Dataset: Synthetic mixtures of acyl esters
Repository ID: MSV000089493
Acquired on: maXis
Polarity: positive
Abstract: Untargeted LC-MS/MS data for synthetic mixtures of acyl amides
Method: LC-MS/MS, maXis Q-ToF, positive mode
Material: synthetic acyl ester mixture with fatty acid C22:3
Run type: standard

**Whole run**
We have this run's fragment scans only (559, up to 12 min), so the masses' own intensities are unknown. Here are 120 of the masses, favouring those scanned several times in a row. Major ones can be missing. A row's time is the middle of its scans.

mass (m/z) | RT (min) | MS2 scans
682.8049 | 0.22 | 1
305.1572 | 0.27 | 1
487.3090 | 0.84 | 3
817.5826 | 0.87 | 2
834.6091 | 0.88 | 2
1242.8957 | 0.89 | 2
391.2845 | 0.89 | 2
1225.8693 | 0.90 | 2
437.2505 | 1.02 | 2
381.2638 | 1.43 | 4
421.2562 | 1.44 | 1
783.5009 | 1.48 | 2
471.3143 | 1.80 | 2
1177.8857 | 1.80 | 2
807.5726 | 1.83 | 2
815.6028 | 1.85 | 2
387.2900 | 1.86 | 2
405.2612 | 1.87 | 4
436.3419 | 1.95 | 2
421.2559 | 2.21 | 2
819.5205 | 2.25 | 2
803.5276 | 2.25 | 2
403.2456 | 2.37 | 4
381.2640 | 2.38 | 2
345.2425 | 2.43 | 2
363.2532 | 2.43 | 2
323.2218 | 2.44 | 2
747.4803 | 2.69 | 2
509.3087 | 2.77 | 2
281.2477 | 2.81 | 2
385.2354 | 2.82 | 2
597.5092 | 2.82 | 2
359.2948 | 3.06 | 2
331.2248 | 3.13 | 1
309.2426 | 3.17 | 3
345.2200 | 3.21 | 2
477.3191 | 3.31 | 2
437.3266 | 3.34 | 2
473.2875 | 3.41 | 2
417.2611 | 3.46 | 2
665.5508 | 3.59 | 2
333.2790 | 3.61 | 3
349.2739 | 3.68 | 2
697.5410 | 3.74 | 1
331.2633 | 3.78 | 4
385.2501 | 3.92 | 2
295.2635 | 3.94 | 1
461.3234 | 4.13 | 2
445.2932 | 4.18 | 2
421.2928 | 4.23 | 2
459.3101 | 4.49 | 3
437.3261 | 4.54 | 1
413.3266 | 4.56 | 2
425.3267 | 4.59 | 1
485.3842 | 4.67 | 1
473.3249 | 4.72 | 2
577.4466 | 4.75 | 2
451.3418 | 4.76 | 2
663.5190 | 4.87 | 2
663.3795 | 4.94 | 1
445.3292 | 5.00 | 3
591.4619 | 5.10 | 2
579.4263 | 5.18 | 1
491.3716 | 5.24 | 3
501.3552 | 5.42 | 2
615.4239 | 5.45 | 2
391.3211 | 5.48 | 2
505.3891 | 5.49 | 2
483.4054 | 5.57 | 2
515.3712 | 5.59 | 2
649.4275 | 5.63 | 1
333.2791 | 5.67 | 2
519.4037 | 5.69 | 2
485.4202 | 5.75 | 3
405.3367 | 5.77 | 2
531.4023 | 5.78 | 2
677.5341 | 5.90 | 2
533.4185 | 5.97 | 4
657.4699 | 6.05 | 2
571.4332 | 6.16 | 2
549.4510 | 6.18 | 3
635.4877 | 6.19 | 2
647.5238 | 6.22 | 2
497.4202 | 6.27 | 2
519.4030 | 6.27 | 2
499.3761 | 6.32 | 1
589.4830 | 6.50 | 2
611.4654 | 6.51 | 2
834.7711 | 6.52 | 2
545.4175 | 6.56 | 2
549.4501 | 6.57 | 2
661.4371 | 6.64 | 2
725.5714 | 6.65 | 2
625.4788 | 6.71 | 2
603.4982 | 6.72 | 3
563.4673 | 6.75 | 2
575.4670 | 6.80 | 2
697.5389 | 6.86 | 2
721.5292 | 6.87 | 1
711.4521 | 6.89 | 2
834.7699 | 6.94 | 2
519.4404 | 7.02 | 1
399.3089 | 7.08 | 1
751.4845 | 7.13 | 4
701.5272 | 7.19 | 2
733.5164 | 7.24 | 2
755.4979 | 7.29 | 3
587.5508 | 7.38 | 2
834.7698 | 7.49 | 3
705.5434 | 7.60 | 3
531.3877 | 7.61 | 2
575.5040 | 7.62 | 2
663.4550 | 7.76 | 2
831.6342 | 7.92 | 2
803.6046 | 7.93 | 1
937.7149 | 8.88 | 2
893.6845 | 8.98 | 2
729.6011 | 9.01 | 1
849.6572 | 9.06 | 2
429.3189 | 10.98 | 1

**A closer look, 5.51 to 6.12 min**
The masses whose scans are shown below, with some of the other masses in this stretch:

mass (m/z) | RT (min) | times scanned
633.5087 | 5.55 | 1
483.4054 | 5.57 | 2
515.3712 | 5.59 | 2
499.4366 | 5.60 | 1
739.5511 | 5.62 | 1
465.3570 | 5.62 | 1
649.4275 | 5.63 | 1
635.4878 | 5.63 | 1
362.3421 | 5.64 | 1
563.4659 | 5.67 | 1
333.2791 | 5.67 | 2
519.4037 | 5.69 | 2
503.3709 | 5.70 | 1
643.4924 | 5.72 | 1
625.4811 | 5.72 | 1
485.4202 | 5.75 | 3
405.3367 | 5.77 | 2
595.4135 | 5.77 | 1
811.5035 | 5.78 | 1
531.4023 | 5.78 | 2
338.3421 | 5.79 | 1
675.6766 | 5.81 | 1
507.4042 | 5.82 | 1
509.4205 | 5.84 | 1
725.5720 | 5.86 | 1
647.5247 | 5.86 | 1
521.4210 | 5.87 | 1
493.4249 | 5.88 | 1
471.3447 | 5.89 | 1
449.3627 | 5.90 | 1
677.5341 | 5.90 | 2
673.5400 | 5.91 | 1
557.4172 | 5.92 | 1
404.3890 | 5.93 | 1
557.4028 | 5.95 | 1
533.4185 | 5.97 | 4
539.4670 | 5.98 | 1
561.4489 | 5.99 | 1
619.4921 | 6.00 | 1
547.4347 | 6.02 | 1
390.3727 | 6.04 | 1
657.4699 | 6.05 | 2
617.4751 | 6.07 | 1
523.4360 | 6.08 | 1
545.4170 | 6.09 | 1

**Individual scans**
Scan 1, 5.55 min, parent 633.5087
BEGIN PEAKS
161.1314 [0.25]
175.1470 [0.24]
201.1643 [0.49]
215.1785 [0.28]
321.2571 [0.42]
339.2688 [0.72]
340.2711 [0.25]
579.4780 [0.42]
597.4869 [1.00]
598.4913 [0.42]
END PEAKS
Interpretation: Best ion formula, uncertain: C39H69O6+. Estimated probability 0.79.
Fragment ions: 597.4869: C39H65O4+; 579.4780: C39H63O3+; 339.2688: C24H35O+; 321.2571: C24H33+; 215.1785: C16H23+; 201.1643: C15H21+; 175.1470: C13H19+

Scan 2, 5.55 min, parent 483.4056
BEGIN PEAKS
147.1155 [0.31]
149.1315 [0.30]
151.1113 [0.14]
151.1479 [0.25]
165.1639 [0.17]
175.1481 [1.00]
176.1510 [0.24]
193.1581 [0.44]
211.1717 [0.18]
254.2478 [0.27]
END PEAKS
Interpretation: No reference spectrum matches. No formula scored well. Low-mass fragments fit 165.1639 C12H21+, 151.1479 C11H19+, 151.1113 C10H15O+.

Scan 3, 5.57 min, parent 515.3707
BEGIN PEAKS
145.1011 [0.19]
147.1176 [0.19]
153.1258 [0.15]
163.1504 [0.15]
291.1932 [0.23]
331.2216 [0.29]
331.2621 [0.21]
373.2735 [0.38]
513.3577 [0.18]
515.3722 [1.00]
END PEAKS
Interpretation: Best ion formula, uncertain: C30H52NaO5+. Another ion of the same compound would help confirm this. Estimated probability 0.72.
Fragment ions: 515.3722: precursor; 373.2735: C24H37O3+; 331.2621: C22H35O2+; 291.1932: C16H28NaO3+; 153.1258: C8H18NaO+

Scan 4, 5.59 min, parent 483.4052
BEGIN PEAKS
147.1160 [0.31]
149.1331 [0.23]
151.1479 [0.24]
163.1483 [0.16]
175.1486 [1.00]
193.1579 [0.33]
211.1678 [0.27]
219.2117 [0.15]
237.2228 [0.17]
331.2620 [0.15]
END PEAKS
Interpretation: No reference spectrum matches. No formula scored well. Low-mass fragments fit 151.1479 C11H19+.

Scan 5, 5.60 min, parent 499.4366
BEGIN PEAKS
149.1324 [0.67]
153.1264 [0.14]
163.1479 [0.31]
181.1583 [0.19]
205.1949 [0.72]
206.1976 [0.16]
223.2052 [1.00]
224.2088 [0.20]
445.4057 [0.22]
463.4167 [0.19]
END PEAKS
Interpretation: C30H59O5+; most likely C30H58O5 as [M+H]+. No structure assigned. Estimated probability 0.96.
Possible structures for C30H58O5 [M+H]+ (probability): 0.42 15-(15-hydroxypentadecanoyloxy)pentadecanoic acid, O=C(O)CCCCCCCCCCCCCCOC(=O)CCCCCCCCCCCCCCO; 0.58 something else
Fragment ions: 223.2052: C15H27O+; 205.1949: C15H25+; 181.1583: C12H21O+; 153.1264: C10H17O+

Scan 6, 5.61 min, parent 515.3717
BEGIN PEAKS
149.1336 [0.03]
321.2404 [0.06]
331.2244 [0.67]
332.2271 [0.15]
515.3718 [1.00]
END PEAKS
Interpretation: Best ion formula, uncertain: C30H52NaO5+. Another ion of the same compound would help confirm this. Estimated probability 0.69.
Fragment ions: 515.3718: precursor; 331.2244: C19H32NaO3+; 321.2404: C18H34NaO3+

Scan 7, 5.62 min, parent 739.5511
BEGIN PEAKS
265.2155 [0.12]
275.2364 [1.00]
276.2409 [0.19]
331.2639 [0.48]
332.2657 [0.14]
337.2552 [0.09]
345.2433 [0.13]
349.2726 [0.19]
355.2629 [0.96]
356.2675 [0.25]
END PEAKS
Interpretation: Best ion formula, uncertain: C46H75O7+. Estimated probability 0.57.
Fragment ions: 355.2629: C24H35O2+; 349.2726: C22H37O3+; 275.2364: C19H31O+; 265.2155: C17H29O2+

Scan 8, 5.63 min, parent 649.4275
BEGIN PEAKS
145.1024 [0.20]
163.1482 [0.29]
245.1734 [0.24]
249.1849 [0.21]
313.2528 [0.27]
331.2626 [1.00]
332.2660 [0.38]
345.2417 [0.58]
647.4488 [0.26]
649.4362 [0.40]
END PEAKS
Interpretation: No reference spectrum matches. No formula scored well.

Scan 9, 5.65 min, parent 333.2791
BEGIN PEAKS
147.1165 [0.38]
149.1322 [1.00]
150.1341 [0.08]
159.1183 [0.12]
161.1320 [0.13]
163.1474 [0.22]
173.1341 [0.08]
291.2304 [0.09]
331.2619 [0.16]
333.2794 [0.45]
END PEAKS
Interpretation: Composition C22H37O2+; not identified further. Estimated probability 0.99.

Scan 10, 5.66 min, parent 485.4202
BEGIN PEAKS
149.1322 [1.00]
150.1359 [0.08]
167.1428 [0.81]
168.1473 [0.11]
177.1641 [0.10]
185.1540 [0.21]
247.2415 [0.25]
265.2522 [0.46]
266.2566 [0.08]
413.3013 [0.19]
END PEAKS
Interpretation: C29H57O5+; most likely C29H56O5 as [M+H]+. No structure assigned. Estimated probability 0.87.
Fragment ions: 265.2522: C18H33O+; 247.2415: C18H31+; 185.1540: C11H21O2+; 177.1641: C13H21+; 167.1428: C11H19O+

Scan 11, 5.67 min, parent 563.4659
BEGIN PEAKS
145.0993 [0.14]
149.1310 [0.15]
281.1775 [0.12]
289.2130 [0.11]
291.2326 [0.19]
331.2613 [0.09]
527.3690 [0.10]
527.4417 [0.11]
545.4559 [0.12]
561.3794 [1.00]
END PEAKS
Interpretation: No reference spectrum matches. No formula scored well.

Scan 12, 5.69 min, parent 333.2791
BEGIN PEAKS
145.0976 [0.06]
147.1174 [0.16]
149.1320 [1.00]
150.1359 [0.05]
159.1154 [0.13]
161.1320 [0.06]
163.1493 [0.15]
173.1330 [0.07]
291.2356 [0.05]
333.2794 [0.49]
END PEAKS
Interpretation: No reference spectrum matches. Candidate ion formulas, none certain: C22H37O2+, score 0.80. If right, neutral C22H36O2, [M+H]+.

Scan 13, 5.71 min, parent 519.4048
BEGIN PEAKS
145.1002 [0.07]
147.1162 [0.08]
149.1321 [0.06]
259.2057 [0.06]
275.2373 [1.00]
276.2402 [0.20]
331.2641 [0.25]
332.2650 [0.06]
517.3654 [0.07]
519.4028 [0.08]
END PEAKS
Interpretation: Best ion formula, uncertain: C32H55O5+. Estimated probability 0.84.
Fragment ions: 519.4028: precursor; 275.2373: C19H31O+; 259.2057: C18H27O+

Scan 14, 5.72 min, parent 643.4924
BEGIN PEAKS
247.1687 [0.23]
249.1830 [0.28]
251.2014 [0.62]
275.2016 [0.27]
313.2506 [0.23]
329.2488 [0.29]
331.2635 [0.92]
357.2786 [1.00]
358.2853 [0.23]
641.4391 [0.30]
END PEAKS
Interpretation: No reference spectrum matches. No formula scored well.

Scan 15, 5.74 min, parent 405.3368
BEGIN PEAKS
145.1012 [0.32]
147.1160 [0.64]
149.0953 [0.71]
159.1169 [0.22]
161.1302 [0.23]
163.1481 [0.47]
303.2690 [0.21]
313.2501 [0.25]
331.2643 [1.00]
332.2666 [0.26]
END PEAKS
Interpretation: Composition C26H45O3+; not identified further. Estimated probability 0.91.
Fragment ions: 149.0953: C10H13O+

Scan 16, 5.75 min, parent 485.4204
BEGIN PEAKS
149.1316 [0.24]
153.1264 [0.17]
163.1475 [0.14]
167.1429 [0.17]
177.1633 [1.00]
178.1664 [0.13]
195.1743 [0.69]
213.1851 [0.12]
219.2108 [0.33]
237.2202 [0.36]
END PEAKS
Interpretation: C29H57O5+; most likely C29H56O5 as [M+H]+. No structure assigned. Estimated probability 0.83. Class: Fatty Acyls. A better scan would help confirm this.
Fragment ions: 237.2202: C16H29O+; 219.2108: C16H27+; 213.1851: C13H25O2+; 195.1743: C13H23O+; 177.1633: C13H21+; 167.1429: C11H19O+; 153.1264: C10H17O+

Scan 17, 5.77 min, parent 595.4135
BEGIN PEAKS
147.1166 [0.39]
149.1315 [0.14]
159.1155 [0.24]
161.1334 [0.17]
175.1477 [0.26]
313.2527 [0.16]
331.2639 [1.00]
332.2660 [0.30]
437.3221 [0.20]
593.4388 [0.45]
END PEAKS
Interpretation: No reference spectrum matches. No formula scored well.

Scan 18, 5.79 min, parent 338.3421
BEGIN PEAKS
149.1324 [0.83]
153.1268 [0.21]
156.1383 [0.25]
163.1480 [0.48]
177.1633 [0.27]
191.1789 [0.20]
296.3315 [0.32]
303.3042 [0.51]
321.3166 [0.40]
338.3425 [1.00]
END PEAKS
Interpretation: C22H44NO+; most likely C22H43NO as [M+H]+. No structure assigned. Estimated probability 0.99.
Fragment ions: 338.3425: precursor; 303.3042: C22H39+; 296.3315: C20H42N+; 177.1633: C13H21+; 156.1383: C9H18NO+; 153.1268: C10H17O+

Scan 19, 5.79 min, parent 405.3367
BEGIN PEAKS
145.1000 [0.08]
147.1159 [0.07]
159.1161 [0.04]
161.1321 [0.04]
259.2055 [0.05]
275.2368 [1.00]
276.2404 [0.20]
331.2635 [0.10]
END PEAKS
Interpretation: Best ion formula, uncertain: C26H45O3+. Estimated probability 0.80.
Fragment ions: 331.2635: C22H35O2+; 275.2368: C19H31O+; 259.2055: C18H27O+

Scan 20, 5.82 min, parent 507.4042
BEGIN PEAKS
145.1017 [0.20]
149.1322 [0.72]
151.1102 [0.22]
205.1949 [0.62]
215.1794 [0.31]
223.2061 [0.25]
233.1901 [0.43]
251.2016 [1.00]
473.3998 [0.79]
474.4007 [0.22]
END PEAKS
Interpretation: Best ion formula, uncertain: C31H55O5+. A better scan would help confirm this.

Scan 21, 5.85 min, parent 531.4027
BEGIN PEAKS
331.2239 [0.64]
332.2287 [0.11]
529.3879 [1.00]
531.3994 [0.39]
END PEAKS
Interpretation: Best ion formula, uncertain: C31H56NaO5+. Another ion of the same compound would help confirm this.

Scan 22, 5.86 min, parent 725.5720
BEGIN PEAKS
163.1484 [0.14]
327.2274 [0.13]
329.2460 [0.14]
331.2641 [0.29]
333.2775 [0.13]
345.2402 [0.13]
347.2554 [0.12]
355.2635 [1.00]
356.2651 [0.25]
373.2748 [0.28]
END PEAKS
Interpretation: [M+H]+ of C46H76O6; probably cholic acid-C22:3, CCC=CCC=CCC=CCCCCCCCCCCCC(=O)OC1CCC2(C)C(C1)CC(O)C1C2CC(O)C2(C)C(C(C)CCC(=O)O)CCC12 or a near isomer.

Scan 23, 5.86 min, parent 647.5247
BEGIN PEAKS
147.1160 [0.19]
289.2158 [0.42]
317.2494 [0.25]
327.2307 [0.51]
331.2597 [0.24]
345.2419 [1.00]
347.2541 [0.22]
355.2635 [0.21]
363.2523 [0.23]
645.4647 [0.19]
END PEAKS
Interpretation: Composition C40H71O6+; not identified further. Estimated probability 0.95.
Fragment ions: 363.2523: C22H35O4+; 355.2635: C24H35O2+; 345.2419: C22H33O3+; 327.2307: C22H31O2+; 289.2158: C19H29O2+

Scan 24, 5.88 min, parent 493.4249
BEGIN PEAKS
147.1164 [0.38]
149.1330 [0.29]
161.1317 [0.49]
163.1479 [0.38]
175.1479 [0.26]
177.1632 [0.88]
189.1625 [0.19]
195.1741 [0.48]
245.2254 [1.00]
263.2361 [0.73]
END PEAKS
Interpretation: C31H56O4, [M+H]+: *OC(CCCCCC)CC(=O)O with * = one 22:2 acyl chain or an isomer (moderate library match). Double-bond position and branching are not determined.
Fragment ions: 263.2361: C18H31O+; 245.2254: C18H29+; 195.1741: C13H23O+; 177.1632: C13H21+; 175.1479: C13H19+

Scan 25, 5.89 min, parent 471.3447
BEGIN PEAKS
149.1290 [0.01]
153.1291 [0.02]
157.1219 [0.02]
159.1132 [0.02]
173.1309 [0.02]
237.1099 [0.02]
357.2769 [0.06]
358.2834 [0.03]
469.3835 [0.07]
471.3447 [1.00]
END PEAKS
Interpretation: Best ion formula, uncertain: C28H48NaO4+. Estimated probability 0.64.
Possible structures for C28H48O4 [M+Na]+ (probability): 0.15 Typhasterol, CC(C)C(C)C(O)C(O)C(C)C1CCC2C3CC(=O)C4CC(O)CCC4(C)C3CCC12C; 0.85 something else
Fragment ions: 471.3447: precursor; 357.2769: C22H38NaO2+; 237.1099: C11H18NaO4+; 157.1219: C9H17O2+

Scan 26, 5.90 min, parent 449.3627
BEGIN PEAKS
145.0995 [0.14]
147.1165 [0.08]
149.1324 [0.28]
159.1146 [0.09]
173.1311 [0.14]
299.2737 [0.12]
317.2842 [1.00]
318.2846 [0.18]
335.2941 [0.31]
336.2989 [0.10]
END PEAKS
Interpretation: Lipid *OC(CCC)CC(=O)O with * = one 22:3 acyl chain (C28H48O4, [M+H]+), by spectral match.
Fragment ions: 335.2941: C22H39O2+; 317.2842: C22H37O+; 299.2737: C22H35+

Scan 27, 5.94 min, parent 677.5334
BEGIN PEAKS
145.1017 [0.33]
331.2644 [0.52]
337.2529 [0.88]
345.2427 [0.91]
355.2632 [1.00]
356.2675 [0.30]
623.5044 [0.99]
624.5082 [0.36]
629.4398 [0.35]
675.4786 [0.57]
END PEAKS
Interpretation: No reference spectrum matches. No formula scored well.

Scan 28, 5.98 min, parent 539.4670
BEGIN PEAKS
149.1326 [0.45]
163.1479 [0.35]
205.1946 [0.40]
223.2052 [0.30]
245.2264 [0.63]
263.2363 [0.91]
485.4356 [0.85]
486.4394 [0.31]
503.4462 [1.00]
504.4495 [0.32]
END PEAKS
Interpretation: Formula C33H62O5 ([M+H]+), rings plus double bonds: 3. No structure assigned.
Fragment ions: 503.4462: C33H59O3+; 485.4356: C33H57O2+; 263.2363: C18H31O+; 245.2264: C18H29+; 223.2052: C15H27O+; 205.1946: C15H25+

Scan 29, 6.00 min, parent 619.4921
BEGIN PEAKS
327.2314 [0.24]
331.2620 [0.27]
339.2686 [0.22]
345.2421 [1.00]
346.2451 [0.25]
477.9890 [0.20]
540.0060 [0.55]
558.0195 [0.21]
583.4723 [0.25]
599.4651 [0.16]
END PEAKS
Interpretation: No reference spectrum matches. No formula scored well.

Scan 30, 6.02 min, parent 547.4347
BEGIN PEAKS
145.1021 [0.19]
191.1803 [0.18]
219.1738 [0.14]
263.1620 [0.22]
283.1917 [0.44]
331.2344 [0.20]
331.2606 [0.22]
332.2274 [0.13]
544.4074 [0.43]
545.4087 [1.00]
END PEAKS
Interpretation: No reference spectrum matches. No formula scored well.

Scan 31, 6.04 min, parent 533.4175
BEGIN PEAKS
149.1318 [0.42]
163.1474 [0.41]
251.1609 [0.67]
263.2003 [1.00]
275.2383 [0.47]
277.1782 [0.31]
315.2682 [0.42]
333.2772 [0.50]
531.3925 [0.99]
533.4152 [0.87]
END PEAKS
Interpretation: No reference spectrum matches. No formula scored well.

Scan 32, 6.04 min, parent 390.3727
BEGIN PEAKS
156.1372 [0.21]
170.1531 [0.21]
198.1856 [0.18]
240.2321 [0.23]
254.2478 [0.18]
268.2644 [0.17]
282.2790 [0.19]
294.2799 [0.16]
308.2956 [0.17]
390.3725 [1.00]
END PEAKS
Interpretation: C26H48NO+; most likely C26H47NO as [M+H]+. No structure assigned.

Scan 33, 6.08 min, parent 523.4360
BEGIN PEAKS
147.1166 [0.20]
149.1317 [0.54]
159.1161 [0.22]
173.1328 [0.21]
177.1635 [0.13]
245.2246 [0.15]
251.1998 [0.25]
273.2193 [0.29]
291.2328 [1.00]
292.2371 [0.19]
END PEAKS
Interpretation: Best ion formula, uncertain: C32H59O5+.

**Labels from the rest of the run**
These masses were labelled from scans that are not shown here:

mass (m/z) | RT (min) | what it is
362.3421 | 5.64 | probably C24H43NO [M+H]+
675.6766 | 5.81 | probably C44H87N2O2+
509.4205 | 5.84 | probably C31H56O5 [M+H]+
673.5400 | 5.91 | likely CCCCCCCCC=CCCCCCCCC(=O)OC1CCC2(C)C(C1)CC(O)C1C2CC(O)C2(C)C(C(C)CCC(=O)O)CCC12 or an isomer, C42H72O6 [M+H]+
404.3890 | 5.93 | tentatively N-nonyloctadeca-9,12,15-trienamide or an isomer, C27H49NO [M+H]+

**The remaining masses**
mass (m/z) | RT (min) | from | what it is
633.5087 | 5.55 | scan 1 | tentatively C39H69O6+
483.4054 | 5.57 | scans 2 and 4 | unlabelled
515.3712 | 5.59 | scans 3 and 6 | tentatively C30H52NaO5+
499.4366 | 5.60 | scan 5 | probably C30H58O5 [M+H]+
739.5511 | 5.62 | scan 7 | tentatively C46H75O7+
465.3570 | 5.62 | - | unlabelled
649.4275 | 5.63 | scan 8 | unlabelled
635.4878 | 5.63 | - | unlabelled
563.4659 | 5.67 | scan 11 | unlabelled
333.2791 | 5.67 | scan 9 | C22H37O2+
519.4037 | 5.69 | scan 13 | tentatively C32H55O5+
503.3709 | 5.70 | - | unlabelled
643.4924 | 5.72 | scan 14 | unlabelled
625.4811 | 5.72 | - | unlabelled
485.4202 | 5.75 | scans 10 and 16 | probably C29H56O5 [M+H]+
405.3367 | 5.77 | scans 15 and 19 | C26H45O3+
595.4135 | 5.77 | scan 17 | unlabelled
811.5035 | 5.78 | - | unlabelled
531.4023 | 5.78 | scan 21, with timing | probably [M+Na]+ of the molecule that gives 509.4205 (C31H56O5)
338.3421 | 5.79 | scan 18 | probably C22H43NO [M+H]+
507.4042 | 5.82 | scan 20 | tentatively C31H55O5+
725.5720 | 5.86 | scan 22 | likely cholic acid-C22:3 or an isomer, C46H76O6 [M+H]+
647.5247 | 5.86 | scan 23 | C40H71O6+
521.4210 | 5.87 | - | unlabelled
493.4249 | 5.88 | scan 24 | probably C31H56O4 [M+H]+
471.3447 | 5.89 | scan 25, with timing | probably [M+Na]+ of the molecule that gives 449.3627 (C28H48O4)
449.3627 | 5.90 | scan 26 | probably C28H48O4 [M+H]+
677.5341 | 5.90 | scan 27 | unlabelled
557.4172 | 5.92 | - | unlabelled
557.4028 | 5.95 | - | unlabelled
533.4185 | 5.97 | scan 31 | unlabelled
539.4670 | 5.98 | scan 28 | probably C33H62O5 [M+H]+
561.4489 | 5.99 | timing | probably [M+Na]+ of the molecule that gives 539.4670 (C33H62O5)
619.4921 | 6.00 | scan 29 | unlabelled
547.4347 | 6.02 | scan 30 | unlabelled
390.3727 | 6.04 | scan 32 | probably C26H47NO [M+H]+
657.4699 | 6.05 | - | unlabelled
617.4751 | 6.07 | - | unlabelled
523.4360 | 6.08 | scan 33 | tentatively C32H59O5+
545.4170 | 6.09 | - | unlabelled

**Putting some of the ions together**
- At 5.84 min, 2 masses probably come from one molecule, C31H56O5: 509.4205 [M+H]+ and 531.4023 [M+Na]+.
- At 5.90 min, 2 masses probably come from one molecule, C28H48O4: 449.3627 [M+H]+ and 471.3447 [M+Na]+.
- At 5.98 min, 2 masses probably come from one molecule, C33H62O5: 539.4670 [M+H]+ and 561.4489 [M+Na]+.